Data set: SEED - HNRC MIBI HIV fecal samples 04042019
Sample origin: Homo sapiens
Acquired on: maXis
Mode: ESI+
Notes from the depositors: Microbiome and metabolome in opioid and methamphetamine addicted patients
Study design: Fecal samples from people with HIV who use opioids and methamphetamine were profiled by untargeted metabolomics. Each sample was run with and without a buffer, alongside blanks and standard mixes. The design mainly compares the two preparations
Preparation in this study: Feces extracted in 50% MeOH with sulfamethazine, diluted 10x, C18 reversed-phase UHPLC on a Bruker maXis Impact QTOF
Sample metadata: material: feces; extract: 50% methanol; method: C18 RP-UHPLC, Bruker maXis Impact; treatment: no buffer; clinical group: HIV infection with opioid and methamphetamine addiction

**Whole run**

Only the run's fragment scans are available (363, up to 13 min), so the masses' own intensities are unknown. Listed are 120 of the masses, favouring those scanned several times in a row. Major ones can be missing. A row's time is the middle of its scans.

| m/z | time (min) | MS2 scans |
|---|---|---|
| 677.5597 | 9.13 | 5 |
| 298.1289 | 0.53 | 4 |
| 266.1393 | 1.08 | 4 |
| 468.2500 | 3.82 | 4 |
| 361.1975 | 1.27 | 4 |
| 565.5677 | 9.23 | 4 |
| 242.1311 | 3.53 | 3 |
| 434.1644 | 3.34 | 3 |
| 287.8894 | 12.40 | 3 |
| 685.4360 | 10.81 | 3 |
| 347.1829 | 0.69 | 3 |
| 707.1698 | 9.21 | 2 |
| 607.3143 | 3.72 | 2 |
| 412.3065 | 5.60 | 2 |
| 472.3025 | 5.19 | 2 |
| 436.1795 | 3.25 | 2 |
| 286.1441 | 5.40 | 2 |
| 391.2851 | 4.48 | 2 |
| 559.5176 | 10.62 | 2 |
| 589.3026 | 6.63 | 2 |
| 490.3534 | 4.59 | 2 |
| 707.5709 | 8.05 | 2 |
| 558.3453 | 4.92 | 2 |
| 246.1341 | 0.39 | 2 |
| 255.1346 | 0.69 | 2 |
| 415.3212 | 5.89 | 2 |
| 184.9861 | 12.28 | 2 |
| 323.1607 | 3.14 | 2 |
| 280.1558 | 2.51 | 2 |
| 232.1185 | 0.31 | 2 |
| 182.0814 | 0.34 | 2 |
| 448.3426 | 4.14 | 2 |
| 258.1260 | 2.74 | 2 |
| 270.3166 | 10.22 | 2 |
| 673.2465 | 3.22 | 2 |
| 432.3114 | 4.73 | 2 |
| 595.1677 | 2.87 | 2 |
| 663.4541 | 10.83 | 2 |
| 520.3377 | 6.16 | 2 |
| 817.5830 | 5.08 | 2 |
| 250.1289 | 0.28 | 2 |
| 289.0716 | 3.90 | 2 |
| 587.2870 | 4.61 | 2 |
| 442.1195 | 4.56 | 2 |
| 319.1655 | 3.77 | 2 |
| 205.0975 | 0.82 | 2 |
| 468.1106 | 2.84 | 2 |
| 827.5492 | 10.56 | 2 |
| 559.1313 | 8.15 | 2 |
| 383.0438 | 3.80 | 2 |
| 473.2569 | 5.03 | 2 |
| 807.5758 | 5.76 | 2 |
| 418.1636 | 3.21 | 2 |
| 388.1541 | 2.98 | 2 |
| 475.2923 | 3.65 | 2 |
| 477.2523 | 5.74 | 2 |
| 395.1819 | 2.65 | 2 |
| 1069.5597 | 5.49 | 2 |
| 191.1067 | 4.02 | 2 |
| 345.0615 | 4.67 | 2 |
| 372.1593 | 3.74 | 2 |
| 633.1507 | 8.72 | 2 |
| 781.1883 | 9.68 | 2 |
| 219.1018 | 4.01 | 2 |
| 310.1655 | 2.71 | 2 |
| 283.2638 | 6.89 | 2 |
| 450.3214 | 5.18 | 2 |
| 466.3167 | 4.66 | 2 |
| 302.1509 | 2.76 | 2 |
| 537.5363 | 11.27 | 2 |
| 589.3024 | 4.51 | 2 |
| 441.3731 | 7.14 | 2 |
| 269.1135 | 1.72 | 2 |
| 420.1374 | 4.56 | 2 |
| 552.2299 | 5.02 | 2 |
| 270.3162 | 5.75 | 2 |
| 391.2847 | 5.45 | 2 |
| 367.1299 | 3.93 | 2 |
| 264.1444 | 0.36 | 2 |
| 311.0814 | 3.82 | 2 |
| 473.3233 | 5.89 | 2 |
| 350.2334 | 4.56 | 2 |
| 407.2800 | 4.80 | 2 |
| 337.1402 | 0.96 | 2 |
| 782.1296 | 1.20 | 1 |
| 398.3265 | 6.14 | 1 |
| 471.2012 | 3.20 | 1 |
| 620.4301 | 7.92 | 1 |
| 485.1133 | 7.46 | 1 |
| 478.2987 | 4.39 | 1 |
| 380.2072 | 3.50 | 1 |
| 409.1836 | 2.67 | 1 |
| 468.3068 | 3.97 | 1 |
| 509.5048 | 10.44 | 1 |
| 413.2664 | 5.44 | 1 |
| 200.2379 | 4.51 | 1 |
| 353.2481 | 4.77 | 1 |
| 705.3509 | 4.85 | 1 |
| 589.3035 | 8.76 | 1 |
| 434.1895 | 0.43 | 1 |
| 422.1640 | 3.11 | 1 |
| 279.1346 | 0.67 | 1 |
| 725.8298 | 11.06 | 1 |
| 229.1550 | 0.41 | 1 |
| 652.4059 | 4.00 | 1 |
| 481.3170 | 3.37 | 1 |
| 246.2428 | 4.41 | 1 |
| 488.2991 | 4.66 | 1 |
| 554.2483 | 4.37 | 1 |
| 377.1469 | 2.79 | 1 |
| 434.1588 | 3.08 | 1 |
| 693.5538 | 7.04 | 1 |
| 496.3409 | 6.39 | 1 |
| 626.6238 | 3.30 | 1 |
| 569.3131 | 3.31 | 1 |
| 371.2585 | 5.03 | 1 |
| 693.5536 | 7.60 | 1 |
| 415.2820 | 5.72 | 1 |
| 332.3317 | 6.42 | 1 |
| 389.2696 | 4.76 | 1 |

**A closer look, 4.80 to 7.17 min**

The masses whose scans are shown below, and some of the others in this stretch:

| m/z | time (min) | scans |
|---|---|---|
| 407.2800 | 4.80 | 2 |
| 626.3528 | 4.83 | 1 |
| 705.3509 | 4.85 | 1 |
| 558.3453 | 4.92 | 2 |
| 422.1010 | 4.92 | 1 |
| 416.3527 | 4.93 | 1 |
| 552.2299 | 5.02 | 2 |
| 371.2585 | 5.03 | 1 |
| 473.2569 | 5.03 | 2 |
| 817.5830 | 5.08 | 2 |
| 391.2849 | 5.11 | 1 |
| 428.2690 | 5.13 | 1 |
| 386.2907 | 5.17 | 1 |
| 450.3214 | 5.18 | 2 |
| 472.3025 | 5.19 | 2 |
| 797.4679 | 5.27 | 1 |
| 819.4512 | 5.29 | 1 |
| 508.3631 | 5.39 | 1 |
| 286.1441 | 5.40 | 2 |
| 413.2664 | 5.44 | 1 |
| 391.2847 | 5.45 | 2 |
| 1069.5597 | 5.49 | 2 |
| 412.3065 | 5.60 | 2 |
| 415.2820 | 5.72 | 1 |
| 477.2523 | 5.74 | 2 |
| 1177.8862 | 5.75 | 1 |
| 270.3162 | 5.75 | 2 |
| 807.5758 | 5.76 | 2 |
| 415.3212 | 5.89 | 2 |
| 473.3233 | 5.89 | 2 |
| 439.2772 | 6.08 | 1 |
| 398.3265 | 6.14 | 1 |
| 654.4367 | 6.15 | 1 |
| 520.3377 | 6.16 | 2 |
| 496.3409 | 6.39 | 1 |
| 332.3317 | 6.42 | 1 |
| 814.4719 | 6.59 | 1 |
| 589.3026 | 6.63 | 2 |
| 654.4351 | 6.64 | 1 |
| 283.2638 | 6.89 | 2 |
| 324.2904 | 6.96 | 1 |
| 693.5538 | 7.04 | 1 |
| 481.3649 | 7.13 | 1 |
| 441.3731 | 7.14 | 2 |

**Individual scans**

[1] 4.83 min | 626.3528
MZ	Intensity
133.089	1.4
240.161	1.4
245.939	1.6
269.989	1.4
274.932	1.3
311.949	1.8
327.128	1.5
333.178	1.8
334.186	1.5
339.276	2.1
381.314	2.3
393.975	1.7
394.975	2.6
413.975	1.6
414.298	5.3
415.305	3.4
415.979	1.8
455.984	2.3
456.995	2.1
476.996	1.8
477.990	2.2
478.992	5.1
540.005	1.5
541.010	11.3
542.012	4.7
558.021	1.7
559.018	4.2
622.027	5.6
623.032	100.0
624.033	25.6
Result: The ion is C32H52NO11+. Much of the strong signal is not assigned to this ion.

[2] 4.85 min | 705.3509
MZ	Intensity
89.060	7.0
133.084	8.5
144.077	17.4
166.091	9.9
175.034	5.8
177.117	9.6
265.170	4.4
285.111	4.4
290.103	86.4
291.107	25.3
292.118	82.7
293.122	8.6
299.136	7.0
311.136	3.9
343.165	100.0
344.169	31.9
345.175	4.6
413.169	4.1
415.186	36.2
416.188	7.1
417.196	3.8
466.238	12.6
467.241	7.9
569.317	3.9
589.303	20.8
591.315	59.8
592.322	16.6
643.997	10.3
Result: Tentative composition C38H49N4O9+. Another ion of the same compound would help confirm this. (p = 0.50).
Peak formulas, by exact mass: m/z 144.077 C5H10N3O2+; m/z 265.170 C18H21N2+; m/z 290.103 C15H16NO5+; m/z 292.118 C15H18NO5+; m/z 299.136 C12H19N4O5+; m/z 343.165 C19H23N2O4+; m/z 415.186 C22H27N2O6+; m/z 466.238 C31H32NO3+; m/z 467.241 C23H35N2O8+; m/z 589.303 C33H41N4O6+ (loss of C5H8O3); m/z 591.315 C30H45N3O9+•

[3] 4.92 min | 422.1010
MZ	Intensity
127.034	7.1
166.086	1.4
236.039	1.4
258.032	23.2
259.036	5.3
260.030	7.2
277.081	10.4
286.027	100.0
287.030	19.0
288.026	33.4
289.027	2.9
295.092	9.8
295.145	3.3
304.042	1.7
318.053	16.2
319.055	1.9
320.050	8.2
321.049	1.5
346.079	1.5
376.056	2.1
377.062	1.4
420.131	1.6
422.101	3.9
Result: Tentatively O-Des[2-aminoethyl]-O-carboxymethyl dehydroamlodipine, CCOC(=O)c1c(COCC(=O)O)nc(C)c(C(=O)OC)c1-c1ccccc1Cl (C20H20ClNO7, [M+H]+). (p = 0.62). Likely class: Benzene and substituted derivatives. This scan alone may not settle the call.
Peak formulas, by exact mass: m/z 258.032 C14H9ClNO2+ (loss of C6H12O5); m/z 286.027 C15H9ClNO3+ (loss of C5H12O4); m/z 288.026 C11H11ClNO6+ (loss of C9H10O); m/z 318.053 C16H13ClNO4+ (loss of C4H8O3); m/z 422.101 precursor
Structure candidates for C20H20ClNO7 [M+H]+, most likely first: 62% O-Des[2-aminoethyl]-O-carboxymethyl dehydroamlodipine, CCOC(=O)c1c(COCC(=O)O)nc(C)c(C(=O)OC)c1-c1ccccc1Cl; 38% something else

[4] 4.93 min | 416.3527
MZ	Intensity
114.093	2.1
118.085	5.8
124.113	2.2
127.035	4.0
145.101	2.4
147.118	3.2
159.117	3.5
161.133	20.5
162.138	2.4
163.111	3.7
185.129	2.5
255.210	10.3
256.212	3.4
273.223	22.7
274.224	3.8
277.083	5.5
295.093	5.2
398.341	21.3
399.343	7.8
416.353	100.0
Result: Likely Tomatidine, CC1CCC2(NC1)OC1CC3C4CCC5CC(O)CCC5(C)C4CCC3(C)C1C2C or a close isomer (C27H45NO2, [M+H]+). (p = 0.83). Likely class: Steroids and steroid derivatives. This scan alone may not settle the call.
Peak formulas, by exact mass: m/z 124.113 C8H14N+; m/z 145.101 C11H13+; m/z 159.117 C12H15+; m/z 161.133 C12H17+; m/z 273.223 C19H29O+ (loss of C8H17NO); m/z 398.341 C27H44NO+ (loss of H2O); m/z 416.353 precursor
Structure candidates for C27H45NO2 [M+H]+, most likely first: 47% Tomatidine, CC1CCC2(NC1)OC1CC3C4CCC5CC(O)CCC5(C)C4CCC3(C)C1C2C; 7% COC1CCC2C(CCC3C2CCC2(C)C3CC3OC4(CCC(C)CN4)C(C)C32)C1; 4% CC1=C(CCC(C)CN)OC2CC3C4CCC5CC(O)CCC5(C)C4CCC3(C)C12; 3% CC1CCC2(NC1)OC1CC3C4CCC5CCCCC5(C)C4CCC3(C)C1(O)C2C (in silico); 39% something else

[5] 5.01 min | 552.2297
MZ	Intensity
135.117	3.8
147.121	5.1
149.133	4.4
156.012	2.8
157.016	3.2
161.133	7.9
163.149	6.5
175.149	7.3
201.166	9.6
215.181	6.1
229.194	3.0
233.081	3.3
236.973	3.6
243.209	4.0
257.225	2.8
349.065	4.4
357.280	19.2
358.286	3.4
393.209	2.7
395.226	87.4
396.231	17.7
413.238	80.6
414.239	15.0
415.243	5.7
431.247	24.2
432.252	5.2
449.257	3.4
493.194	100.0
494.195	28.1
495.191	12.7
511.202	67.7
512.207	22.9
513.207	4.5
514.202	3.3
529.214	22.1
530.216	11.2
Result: Fragments with one fitting formula: 163.149 C12H19+, 161.133 C12H17+. No confident formula. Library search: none.

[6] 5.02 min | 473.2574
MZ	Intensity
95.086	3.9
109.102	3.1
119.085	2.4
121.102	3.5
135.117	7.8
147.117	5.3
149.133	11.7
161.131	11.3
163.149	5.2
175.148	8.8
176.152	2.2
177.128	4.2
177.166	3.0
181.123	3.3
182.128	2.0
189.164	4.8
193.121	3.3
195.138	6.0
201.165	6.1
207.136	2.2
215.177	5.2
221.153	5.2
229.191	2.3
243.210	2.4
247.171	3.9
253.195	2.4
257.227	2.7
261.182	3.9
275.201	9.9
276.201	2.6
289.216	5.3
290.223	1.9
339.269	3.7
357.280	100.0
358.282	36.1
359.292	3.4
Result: The ion is C24H41O7S+.

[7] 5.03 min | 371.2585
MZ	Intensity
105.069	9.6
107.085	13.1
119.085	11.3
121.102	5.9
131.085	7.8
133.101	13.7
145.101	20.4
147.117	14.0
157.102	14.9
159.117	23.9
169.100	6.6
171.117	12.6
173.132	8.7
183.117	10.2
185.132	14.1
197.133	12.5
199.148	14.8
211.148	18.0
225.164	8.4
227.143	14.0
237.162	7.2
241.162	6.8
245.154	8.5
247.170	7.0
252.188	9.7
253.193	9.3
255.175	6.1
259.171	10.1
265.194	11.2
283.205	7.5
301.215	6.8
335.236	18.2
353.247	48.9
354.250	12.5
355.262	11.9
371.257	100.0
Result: Likely formula C24H38O5 ([M+H-2H2O]+, ion C24H35O3+). (p = 0.83). Likely class: Steroids and steroid derivatives.
Peak formulas, by exact mass: m/z 105.069 C8H9+; m/z 107.085 C8H11+; m/z 119.085 C9H11+; m/z 121.102 C9H13+; m/z 131.085 C10H11+; m/z 133.101 C10H13+; m/z 145.101 C11H13+; m/z 147.117 C11H15+; m/z 157.102 C12H13+; m/z 159.117 C12H15+; m/z 171.117 C13H15+; m/z 183.117 C14H15+ (loss of C10H20O3); m/z 185.132 C14H17+ (loss of C10H18O3); m/z 197.133 C15H17+ (loss of C9H18O3); m/z 199.148 C15H19+ (loss of C9H16O3); m/z 211.148 C16H19+ (loss of C8H16O3); m/z 225.164 C17H21+ (loss of C7H14O3); m/z 227.143 C16H19O+ (loss of C8H16O2); m/z 245.154 C16H21O2+ (loss of C8H14O); m/z 247.170 C16H23O2+ (loss of C8H12O); m/z 252.188 C19H24+•; m/z 255.175 C18H23O+ (loss of C6H12O2); m/z 259.171 C17H23O2+ (loss of C7H12O); m/z 283.205 C20H27O+ (loss of C4H8O2); m/z 335.236 C24H31O+ (loss of 2 H2O); m/z 371.257 precursor
Structure candidates for C24H38O5 [M+H-2H2O]+, most likely first: 11% 3beta,7alpha,12alpha-Trihydroxychol-5-en-24-oic Acid, CC(CCC(=O)O)C1CCC2C3C(O)C=C4CC(O)CCC4(C)C3CC(O)C12C; 89% something else

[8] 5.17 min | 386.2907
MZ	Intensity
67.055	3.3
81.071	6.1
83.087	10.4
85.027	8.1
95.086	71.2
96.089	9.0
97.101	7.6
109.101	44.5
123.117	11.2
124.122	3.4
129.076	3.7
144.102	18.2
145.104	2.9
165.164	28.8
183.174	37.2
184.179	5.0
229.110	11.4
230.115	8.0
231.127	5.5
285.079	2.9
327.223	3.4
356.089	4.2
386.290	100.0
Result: Likely formula C21H39NO5 ([M+H]+, ion C21H40NO5+). (p = 0.84).
Peak formulas, by exact mass: m/z 67.055 C5H7+; m/z 81.071 C6H9+; m/z 83.087 C6H11+; m/z 95.086 C7H11+; m/z 97.101 C7H13+; m/z 109.101 C8H13+; m/z 123.117 C9H15+; m/z 144.102 C7H14NO2+; m/z 165.164 C12H21+; m/z 183.174 C12H23O+; m/z 386.290 precursor

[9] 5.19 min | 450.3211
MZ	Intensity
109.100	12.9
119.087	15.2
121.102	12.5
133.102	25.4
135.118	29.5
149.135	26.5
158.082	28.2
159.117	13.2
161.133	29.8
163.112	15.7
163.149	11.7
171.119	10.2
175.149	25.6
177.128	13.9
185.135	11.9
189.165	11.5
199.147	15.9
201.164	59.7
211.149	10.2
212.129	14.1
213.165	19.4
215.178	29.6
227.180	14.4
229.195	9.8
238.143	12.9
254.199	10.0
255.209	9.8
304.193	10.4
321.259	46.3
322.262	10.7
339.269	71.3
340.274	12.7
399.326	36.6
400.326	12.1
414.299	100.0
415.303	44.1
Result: The ion is C26H44NO5+. (p = 1.00). Likely class: Steroids and steroid derivatives.
Peak formulas, by exact mass: m/z 119.087 C9H11+; m/z 121.102 C9H13+; m/z 133.102 C10H13+; m/z 135.118 C10H15+; m/z 158.082 C7H12NO3+; m/z 159.117 C12H15+; m/z 161.133 C12H17+; m/z 163.112 C11H15O+; m/z 163.149 C12H19+; m/z 175.149 C13H19+; m/z 177.128 C12H17O+; m/z 189.165 C14H21+; m/z 201.164 C15H21+; m/z 211.149 C16H19+; m/z 212.129 C11H18NO3+; m/z 227.180 C17H23+; m/z 229.195 C17H25+; m/z 321.259 C24H33+; m/z 339.269 C24H35O+

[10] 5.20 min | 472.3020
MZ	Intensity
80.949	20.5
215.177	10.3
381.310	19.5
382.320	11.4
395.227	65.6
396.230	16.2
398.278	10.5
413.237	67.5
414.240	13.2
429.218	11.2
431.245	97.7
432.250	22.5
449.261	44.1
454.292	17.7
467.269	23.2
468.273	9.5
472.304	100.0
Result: Tentative composition C26H43NNaO5+. This scan alone may not settle the call. Much of the strong signal is not assigned to this ion.

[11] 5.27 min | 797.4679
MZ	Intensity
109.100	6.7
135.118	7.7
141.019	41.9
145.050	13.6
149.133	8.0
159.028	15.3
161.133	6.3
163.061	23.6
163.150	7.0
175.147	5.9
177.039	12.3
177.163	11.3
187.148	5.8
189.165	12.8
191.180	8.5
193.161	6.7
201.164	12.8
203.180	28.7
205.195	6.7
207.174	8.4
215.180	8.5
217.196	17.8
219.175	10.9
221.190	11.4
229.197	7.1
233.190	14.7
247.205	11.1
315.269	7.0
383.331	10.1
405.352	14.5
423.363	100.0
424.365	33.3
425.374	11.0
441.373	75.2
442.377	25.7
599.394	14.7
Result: Tentatively Soyasaponin III, CC1(C)CC(O)C2(C)CCC3(C)C(=CCC4C5(C)CCC(OC6OC(C(=O)O)C(O)C(O)C6OC6OC(CO)C(O)C(O)C6O)C(C)(CO)C5CCC43C)C2C1 or a related isomer (C42H68O14, [M+H]+). (p = 0.69). Likely class: Prenol lipids.
Peak formulas, by exact mass: m/z 141.019 C6H5O4+; m/z 145.050 C6H9O4+; m/z 149.133 C11H17+; m/z 161.133 C12H17+; m/z 163.061 C6H11O5+; m/z 177.039 C6H9O6+; m/z 177.163 C13H21+; m/z 187.148 C14H19+; m/z 189.165 C14H21+; m/z 191.180 C14H23+; m/z 201.164 C15H21+; m/z 203.180 C15H23+; m/z 205.195 C15H25+; m/z 207.174 C14H23O+; m/z 215.180 C16H23+; m/z 217.196 C16H25+; m/z 219.175 C15H23O+; m/z 221.190 C15H25O+; m/z 233.190 C16H25O+; m/z 247.205 C17H27O+; m/z 315.269 C22H35O+; m/z 383.331 C27H43O+; m/z 405.352 C30H45+; m/z 423.363 C30H47O+; m/z 441.373 C30H49O2+; m/z 599.394 C36H55O7+ (loss of C6H14O7)

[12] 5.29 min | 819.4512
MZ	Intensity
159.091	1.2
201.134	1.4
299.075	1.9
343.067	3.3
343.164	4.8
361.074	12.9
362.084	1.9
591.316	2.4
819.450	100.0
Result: Elutes with scan 11, and together they fit one molecule, C42H68O14, as [M+H]+ there and [M+Na]+ here. That would make the ion C42H68NaO14+.
Peak formulas, by exact mass: m/z 299.075 C11H16NaO8+; m/z 343.067 C14H15O10+; m/z 361.074 C12H18NaO11+; m/z 362.084 C14H18O11+•; m/z 819.450 precursor
Structure candidates for C42H68O14 [M+Na]+, most likely first: 42% Soyasaponin III, CC1(C)CC(O)C2(C)CCC3(C)C(=CCC4C5(C)CCC(OC6OC(C(=O)O)C(O)C(O)C6OC6OC(CO)C(O)C(O)C6O)C(C)(CO)C5CCC43C)C2C1; 11% CC1(C)CC2C3=CCC4C5(C)CCC(OC6OC(C(=O)O)C(O)C(O)C6OC6OC(CO)C(O)C(O)C6O)C(C)(CO)C5CCC4(C)C3(C)CCC2(C)CC1O; 3% CC1(C)CCC2(CO)C(O)CC3(C)C(=CCC4C5(C)CCC(OC6OC(C(=O)O)C(O)C(O)C6OC6OC(CO)C(O)C(O)C6O)C(C)(C)C5CCC43C)C2C1; 44% something else

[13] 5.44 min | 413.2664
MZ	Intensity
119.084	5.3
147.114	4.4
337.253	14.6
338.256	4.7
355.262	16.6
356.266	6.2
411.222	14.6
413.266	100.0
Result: Tentatively 3a,7k-chenodeoxy-cholic-acid, CC(CCC(=O)O)C1CCC2C3C(=O)CC4CC(O)CCC4(C)C3CCC12C or a related isomer (C24H38O4, [M+Na]+). (p = 0.62). Likely class: Steroids and steroid derivatives.
Peak formulas, by exact mass: m/z 337.253 C24H33O+; m/z 355.262 C22H36NaO2+ (loss of C2H2O2); m/z 413.266 precursor
Structure candidates for C24H38O4 [M+Na]+, most likely first: 28% 3a,7k-chenodeoxy-cholic-acid, CC(CCC(=O)O)C1CCC2C3C(=O)CC4CC(O)CCC4(C)C3CCC12C; 27% 3alpha,12beta-Dihydroxy-5beta-chol-9(11)-en-24-oic Acid, CC(CCC(=O)O)C1CCC2C3CCC4CC(O)CCC4(C)C3=CC(O)C12C; 8% 6beta-Hydroxy-3-oxo-5beta-cholan-24-oic Acid, CC(CCC(=O)O)C1CCC2C3CC(O)C4CC(=O)CCC4(C)C3CCC12C; 7% 7-Ketoisodeoxycholic acid, CC(CCC(=O)O)C1CCC2C3C(=O)CC4CCCCC4(C)C3CC(O)C12C; 6% 3beta-Hydroxy-11-oxo-5beta-cholan-24-oic Acid, CC(CCC(=O)O)C1CCC2C3CCC4CC(O)CCC4(C)C3C(=O)CC12C; 24% something else

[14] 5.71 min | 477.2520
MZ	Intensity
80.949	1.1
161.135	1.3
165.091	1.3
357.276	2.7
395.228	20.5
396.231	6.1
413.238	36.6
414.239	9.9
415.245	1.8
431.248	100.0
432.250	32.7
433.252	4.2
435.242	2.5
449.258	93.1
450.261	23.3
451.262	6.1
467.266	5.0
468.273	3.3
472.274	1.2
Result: Neutral losses: CO to 449.258, CH2O2 to 431.248. No confident formula. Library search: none.

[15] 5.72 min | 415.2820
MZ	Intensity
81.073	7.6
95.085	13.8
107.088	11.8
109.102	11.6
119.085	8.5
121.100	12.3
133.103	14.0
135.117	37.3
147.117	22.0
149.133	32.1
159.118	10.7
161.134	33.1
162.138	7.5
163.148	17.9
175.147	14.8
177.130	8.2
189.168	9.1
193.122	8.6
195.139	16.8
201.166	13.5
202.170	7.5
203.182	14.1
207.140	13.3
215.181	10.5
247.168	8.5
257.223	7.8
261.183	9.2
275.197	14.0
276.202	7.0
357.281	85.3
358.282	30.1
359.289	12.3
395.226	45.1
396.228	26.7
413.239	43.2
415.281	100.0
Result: Tentatively ChenoDeoxyCholic acid, CC(CCC(=O)O)C1CCC2C3C(O)CC4CC(O)CCC4(C)C3CCC12C or a related isomer (C24H40O4, [M+Na]+). (p = 0.52). Likely class: Steroids and steroid derivatives. This scan alone may not settle the call.
Peak formulas, by exact mass: m/z 95.085 C7H11+; m/z 109.102 C8H13+; m/z 119.085 C9H11+; m/z 135.117 C10H15+; m/z 147.117 C11H15+; m/z 149.133 C11H17+; m/z 159.118 C12H15+; m/z 161.134 C12H17+; m/z 163.148 C12H19+; m/z 193.122 C12H17O2+; m/z 195.139 C12H19O2+; m/z 215.181 C16H23+; m/z 247.168 C14H24NaO2+ (loss of C10H16O2); m/z 261.183 C15H26NaO2+ (loss of C9H14O2); m/z 357.281 C24H37O2+; m/z 415.281 precursor
Structure candidates for C24H40O4 [M+Na]+, most likely first: 6% Deoxycholic acid, CC(CCC(=O)O)C1CCC2C3CCC4CC(O)CCC4(C)C3CC(O)C12C; 6% ChenoDeoxyCholic acid, CC(CCC(=O)O)C1CCC2C3C(O)CC4CC(O)CCC4(C)C3CCC12C; 3% Hyodeoxycholic acid, CC(CCC(=O)O)C1CCC2C3CC(O)C4CC(O)CCC4(C)C3CCC12C; 85% something else

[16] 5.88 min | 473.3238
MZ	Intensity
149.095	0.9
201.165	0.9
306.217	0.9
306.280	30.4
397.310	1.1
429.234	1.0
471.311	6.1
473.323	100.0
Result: Tentative composition C27H46NaO5+. This scan alone may not settle the call.

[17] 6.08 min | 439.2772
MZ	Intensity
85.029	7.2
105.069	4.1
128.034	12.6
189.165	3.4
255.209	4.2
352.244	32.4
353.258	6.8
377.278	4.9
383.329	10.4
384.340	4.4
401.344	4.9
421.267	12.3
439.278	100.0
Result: Likely formula C21H40N2O6 ([M+Na]+, ion C21H40N2NaO6+).

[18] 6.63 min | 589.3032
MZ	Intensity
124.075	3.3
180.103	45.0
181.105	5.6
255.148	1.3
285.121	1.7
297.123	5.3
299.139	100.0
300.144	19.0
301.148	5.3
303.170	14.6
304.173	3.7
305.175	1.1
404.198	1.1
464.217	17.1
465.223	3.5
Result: Tentatively C=CC1=C(C)C(Cc2[nH]c(Cc3[nH]c(C=C4NC(=O)C(C)=C4CC)c(C)c3CCC(=O)O)c(CCC(=O)O)c2C)NC1=O or a related isomer (C33H40N4O6, [M+H]+). (p = 0.51). Likely class: Tetrapyrroles and derivatives.
Peak formulas, by exact mass: m/z 180.103 C10H14NO2+; m/z 297.123 C17H17N2O3+; m/z 299.139 C17H19N2O3+; m/z 303.170 C17H23N2O3+

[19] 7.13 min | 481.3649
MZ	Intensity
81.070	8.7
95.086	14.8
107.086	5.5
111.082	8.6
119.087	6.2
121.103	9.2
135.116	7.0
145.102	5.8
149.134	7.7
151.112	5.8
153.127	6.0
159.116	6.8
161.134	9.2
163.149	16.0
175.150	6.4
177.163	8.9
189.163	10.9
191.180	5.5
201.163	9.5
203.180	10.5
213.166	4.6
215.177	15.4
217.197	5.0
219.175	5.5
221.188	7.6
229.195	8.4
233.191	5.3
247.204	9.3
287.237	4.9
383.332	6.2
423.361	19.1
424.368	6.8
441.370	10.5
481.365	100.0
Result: Likely formula C30H50O3 ([M+Na]+, ion C30H50NaO3+). (p = 0.84).
Peak formulas, by exact mass: m/z 81.070 C6H9+; m/z 95.086 C7H11+; m/z 107.086 C8H11+; m/z 145.102 C11H13+; m/z 149.134 C11H17+; m/z 151.112 C10H15O+; m/z 153.127 C10H17O+; m/z 161.134 C12H17+; m/z 163.149 C12H19+; m/z 177.163 C13H21+; m/z 189.163 C14H21+; m/z 191.180 C14H23+; m/z 201.163 C15H21+; m/z 203.180 C15H23+; m/z 219.175 C15H23O+; m/z 221.188 C13H26NaO+; m/z 229.195 C17H25+; m/z 233.191 C16H25O+; m/z 247.204 C15H28NaO+; m/z 287.237 C20H31O+ (loss of C10H19NaO2); m/z 383.332 C27H43O+ (loss of C3H7NaO2); m/z 423.361 C28H48NaO+ (loss of C2H2O2); m/z 424.368 C28H49NaO+•; m/z 481.365 precursor

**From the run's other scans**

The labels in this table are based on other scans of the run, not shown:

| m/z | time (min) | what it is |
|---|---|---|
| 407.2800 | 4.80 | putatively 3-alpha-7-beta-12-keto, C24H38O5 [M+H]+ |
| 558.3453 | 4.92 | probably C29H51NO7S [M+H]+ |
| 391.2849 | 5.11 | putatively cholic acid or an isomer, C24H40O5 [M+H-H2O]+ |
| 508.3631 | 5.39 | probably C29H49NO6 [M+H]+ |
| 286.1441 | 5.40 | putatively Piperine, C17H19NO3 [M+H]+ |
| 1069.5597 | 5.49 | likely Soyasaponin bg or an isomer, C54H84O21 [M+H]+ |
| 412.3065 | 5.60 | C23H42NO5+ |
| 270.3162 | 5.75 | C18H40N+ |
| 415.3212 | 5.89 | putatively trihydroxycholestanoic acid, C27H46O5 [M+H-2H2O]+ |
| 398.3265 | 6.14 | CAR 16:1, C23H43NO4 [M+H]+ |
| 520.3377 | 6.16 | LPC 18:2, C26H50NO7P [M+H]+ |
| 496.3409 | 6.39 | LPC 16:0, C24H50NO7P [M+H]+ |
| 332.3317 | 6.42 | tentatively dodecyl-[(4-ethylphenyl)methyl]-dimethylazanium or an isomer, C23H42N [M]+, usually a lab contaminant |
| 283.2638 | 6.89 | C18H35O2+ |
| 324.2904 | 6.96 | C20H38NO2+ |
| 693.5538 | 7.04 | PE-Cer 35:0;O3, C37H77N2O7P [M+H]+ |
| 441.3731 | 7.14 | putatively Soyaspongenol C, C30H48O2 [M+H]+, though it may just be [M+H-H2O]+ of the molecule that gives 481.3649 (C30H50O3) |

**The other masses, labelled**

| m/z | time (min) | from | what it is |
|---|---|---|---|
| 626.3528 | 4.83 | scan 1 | probably C32H52NO11+ (the spectrum may be mixed) |
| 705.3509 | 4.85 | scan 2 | tentatively C38H49N4O9+ |
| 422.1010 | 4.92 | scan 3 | tentatively O-Des[2-aminoethyl]-O-carboxymethyl dehydroamlodipine, C20H20ClNO7 [M+H]+ |
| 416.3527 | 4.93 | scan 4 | likely Tomatidine or an isomer, C27H45NO2 [M+H]+ |
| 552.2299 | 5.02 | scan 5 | unknown |
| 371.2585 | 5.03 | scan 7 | probably C24H38O5 [M+H-2H2O]+ |
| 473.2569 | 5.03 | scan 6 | probably C24H41O7S+ |
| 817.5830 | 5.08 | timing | probably [2M+H]+ of the molecule that gives 391.2849 (putatively cholic acid or an isomer) |
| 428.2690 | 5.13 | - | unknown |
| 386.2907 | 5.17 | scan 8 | probably C21H39NO5 [M+H]+ |
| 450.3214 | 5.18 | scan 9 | C26H44NO5+ |
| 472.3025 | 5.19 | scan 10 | tentatively C26H43NNaO5+ (the spectrum may be mixed) |
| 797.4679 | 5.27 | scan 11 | tentatively Soyasaponin III or an isomer, C42H68O14 [M+H]+ |
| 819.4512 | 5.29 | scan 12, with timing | probably [M+Na]+ of the molecule that gives 797.4679 (tentatively Soyasaponin III or an isomer) |
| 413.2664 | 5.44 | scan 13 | tentatively 3a,7k-chenodeoxy-cholic-acid or an isomer, C24H38O4 [M+Na]+ |
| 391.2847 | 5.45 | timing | probably [M+H]+ of the molecule that gives 413.2664 (tentatively 3a,7k-chenodeoxy-cholic-acid or an isomer) |
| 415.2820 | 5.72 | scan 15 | tentatively ChenoDeoxyCholic acid or an isomer, C24H40O4 [M+Na]+ |
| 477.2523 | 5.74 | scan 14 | unknown |
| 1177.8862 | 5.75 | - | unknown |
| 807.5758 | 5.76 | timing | probably [2M+Na]+ of the molecule that gives 415.2820 (tentatively ChenoDeoxyCholic acid or an isomer) |
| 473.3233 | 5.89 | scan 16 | tentatively C27H46NaO5+ |
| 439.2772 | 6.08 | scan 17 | probably C21H40N2O6 [M+Na]+ |
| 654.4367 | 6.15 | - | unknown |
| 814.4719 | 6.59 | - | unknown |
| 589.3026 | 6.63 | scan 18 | tentatively C=CC1=C(C)C(Cc2[nH]c(Cc3[nH]c(C=C4NC(=O)C(C)=C4CC)c(C)c3CCC(=O)O)c(CCC(=O)O)c2C)NC1=O or an isomer, C33H40N4O6 [M+H]+ |
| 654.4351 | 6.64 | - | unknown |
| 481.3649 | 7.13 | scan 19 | probably C30H50O3 [M+Na]+ |

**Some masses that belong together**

- At 5.11 min, 2 masses probably come from one molecule, putatively cholic acid or an isomer (C24H40O5): 391.2849 [M+H-H2O]+ and 817.5830 [2M+H]+.
- At 5.27 min, 2 masses probably come from one molecule, tentatively Soyasaponin III or an isomer (C42H68O14): 797.4679 [M+H]+ and 819.4512 [M+Na]+.
- At 5.44 min, 2 masses probably come from one molecule, tentatively 3a,7k-chenodeoxy-cholic-acid or an isomer (C24H38O4): 413.2664 [M+Na]+ and 391.2847 [M+H]+.
- At 5.72 min, 2 masses probably come from one molecule, tentatively ChenoDeoxyCholic acid or an isomer (C24H40O4): 415.2820 [M+Na]+ and 807.5758 [2M+Na]+.